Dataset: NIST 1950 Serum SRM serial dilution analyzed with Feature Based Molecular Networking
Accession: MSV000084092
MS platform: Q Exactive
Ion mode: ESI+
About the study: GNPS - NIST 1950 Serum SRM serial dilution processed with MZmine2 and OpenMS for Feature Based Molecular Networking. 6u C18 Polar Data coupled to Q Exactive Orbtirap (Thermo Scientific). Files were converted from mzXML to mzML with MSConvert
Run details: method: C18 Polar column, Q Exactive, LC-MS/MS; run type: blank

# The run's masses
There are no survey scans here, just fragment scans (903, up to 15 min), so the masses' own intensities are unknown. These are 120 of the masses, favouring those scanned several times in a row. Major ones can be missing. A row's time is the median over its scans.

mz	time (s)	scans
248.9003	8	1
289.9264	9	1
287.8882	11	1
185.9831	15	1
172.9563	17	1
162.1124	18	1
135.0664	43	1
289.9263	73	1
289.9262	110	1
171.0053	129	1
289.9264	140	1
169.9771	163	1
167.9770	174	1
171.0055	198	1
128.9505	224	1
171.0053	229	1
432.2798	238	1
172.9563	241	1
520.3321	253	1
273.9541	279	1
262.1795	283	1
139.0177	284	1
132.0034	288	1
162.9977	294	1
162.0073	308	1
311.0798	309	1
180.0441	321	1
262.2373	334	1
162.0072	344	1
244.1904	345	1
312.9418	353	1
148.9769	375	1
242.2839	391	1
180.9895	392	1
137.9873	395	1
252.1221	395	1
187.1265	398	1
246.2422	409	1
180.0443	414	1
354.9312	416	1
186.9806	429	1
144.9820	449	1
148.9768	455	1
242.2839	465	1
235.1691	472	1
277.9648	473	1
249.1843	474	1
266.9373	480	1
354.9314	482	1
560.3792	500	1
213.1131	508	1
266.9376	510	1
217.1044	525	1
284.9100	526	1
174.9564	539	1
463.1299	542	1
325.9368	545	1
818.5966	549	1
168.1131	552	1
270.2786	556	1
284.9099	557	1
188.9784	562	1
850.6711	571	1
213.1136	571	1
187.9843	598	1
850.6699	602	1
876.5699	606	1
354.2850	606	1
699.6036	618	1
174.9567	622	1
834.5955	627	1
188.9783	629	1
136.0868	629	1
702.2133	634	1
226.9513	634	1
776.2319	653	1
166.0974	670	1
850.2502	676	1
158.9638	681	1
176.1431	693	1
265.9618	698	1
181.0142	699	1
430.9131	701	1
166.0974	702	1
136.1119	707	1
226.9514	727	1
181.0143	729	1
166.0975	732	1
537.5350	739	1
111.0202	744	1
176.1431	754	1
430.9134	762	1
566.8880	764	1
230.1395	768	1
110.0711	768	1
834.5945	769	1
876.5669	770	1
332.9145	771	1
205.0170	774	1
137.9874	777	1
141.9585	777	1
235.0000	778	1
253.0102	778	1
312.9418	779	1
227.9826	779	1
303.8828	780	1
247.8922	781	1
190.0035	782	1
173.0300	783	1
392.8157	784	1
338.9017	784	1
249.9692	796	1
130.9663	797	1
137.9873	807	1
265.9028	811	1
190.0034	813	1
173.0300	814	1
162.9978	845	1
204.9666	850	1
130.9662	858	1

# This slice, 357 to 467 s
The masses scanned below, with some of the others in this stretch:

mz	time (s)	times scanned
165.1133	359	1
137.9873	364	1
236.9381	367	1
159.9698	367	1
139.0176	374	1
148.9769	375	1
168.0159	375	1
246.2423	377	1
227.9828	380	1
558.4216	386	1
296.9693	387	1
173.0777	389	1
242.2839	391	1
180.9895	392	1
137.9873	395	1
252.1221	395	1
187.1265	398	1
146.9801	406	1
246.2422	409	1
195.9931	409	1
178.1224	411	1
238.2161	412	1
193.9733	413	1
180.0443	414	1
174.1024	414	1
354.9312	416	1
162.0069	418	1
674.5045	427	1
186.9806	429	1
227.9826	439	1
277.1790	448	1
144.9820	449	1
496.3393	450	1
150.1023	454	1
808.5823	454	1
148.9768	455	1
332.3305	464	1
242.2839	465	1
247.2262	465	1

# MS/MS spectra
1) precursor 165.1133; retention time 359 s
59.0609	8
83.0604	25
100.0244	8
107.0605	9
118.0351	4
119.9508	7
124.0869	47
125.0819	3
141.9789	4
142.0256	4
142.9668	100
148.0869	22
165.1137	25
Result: Ion formula C8H13N4+; adduct and structure open.

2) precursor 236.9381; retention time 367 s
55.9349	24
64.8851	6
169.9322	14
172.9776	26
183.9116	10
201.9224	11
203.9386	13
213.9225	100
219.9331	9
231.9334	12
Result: Reads as inorganic or metal-containing ion. Estimated probability 0.80.

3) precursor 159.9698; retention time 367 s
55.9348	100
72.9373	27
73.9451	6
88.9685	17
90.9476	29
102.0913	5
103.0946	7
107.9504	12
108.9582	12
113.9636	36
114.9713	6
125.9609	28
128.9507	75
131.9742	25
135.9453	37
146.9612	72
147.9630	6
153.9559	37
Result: Reads as inorganic or metal-containing ion. Estimated probability 0.80.

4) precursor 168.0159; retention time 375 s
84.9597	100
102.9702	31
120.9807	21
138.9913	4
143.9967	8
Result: Reads as inorganic or metal-containing ion. Estimated probability 0.80.

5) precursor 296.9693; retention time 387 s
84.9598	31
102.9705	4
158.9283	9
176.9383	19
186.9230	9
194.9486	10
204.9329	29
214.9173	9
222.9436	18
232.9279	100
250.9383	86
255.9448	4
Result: Reads as inorganic or metal-containing ion. Estimated probability 0.80.

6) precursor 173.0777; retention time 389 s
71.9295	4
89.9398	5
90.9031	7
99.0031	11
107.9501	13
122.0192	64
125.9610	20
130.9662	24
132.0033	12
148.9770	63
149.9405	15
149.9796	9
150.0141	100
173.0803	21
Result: Ion formula probably C6H14NaO4+. This spectrum alone may not be enough to confirm it. Some main peaks are unassigned, so the spectrum may be mixed.

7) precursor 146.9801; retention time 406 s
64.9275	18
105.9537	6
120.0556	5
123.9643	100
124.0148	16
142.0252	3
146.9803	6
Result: Likely magnesium adduct ion: MgC2H4N2O2Cl+. Estimated probability 0.69.

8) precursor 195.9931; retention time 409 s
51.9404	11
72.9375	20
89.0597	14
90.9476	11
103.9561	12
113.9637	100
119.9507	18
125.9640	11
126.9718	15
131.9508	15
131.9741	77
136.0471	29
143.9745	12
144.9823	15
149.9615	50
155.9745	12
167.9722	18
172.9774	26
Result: Reads as inorganic or metal-containing ion. Estimated probability 0.80.

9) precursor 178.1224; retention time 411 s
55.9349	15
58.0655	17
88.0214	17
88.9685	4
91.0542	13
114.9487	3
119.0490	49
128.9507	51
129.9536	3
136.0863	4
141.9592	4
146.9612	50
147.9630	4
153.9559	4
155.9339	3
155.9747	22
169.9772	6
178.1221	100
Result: Ion formula probably C11H16NO+.

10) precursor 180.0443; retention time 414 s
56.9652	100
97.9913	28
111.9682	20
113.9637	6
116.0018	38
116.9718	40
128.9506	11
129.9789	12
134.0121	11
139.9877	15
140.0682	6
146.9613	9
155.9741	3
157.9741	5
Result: Likely calcium adduct ion: CaC6H10N3O+. Estimated probability 0.52.

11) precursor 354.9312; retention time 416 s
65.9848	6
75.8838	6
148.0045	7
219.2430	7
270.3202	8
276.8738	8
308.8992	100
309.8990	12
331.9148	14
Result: Reads as inorganic or metal-containing ion. A better scan would help confirm this. Estimated probability 0.78.

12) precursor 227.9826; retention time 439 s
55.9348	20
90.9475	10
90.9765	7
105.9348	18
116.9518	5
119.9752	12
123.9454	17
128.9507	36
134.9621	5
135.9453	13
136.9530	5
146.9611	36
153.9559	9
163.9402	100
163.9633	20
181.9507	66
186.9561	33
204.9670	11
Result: Reads as inorganic or metal-containing ion. Estimated probability 0.80.

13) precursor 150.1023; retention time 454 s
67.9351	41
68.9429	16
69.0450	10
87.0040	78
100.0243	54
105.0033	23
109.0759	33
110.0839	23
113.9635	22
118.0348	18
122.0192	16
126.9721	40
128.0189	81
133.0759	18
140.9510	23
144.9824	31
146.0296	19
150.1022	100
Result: Ion formula probably C8H12N3+. This spectrum alone may not be enough to confirm it.

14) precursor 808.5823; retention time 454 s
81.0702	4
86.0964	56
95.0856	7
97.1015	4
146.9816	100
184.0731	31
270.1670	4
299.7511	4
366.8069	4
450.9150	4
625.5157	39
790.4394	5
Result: Likely formula C44H84NO8P ([M+Na]+, ion C44H84NNaO8P+). Estimated probability 0.84. Class: Glycerophospholipids.
Fragment ions:
270.1670: C12H25NNaO4+
146.9816: C2H5NaO4P+
95.0856: C7H11+
86.0964: C5H12N+
81.0702: C6H9+

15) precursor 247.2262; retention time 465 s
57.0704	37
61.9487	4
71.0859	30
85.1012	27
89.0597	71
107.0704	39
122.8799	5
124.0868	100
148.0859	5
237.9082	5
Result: Ion formula C14H31O3+; adduct and structure open. Estimated probability 0.99. Class: Organooxygen compounds.
Fragment ions:
107.0704: C4H11O3+
85.1012: C6H13+
71.0859: C5H11+
57.0704: C4H9+

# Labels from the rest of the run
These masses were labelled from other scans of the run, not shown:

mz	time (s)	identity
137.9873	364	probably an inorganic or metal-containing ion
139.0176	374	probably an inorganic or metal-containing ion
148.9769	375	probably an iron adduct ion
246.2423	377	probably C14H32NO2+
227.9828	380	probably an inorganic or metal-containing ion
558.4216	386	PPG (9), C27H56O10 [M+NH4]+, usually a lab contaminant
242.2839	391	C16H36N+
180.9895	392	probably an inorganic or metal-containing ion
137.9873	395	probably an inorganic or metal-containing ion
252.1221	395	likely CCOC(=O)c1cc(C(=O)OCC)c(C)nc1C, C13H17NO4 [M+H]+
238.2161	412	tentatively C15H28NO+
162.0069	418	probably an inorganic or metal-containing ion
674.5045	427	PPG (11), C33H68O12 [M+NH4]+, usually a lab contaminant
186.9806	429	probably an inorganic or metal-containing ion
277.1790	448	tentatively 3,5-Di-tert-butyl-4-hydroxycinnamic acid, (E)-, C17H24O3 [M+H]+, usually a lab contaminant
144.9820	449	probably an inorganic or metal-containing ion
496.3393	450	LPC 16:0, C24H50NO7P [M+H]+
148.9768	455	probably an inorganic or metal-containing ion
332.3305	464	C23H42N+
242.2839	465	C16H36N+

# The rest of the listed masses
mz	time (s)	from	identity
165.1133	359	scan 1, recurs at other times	probably C8H13N4+ (perhaps background, or a peak's tail)
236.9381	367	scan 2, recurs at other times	probably an inorganic or metal-containing ion (perhaps background, or a peak's tail)
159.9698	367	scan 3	probably an inorganic or metal-containing ion
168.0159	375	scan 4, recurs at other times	probably an inorganic or metal-containing ion (perhaps background, or a peak's tail)
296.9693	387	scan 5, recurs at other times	probably an inorganic or metal-containing ion (perhaps background, or a peak's tail)
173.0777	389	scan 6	tentatively C6H14NaO4+ (the spectrum may be mixed)
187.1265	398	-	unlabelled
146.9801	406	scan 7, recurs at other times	probably a magnesium adduct ion (perhaps background, or a peak's tail)
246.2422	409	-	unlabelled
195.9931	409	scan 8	probably an inorganic or metal-containing ion
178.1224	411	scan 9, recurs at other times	tentatively C11H16NO+ (perhaps background, or a peak's tail)
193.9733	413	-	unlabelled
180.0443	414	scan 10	probably a calcium adduct ion
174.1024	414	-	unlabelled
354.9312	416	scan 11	probably an inorganic or metal-containing ion
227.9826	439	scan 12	probably an inorganic or metal-containing ion
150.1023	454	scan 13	tentatively C8H12N3+
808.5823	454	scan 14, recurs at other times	probably C44H84NO8P [M+Na]+ (perhaps background, or a peak's tail)
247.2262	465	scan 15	C14H31O3+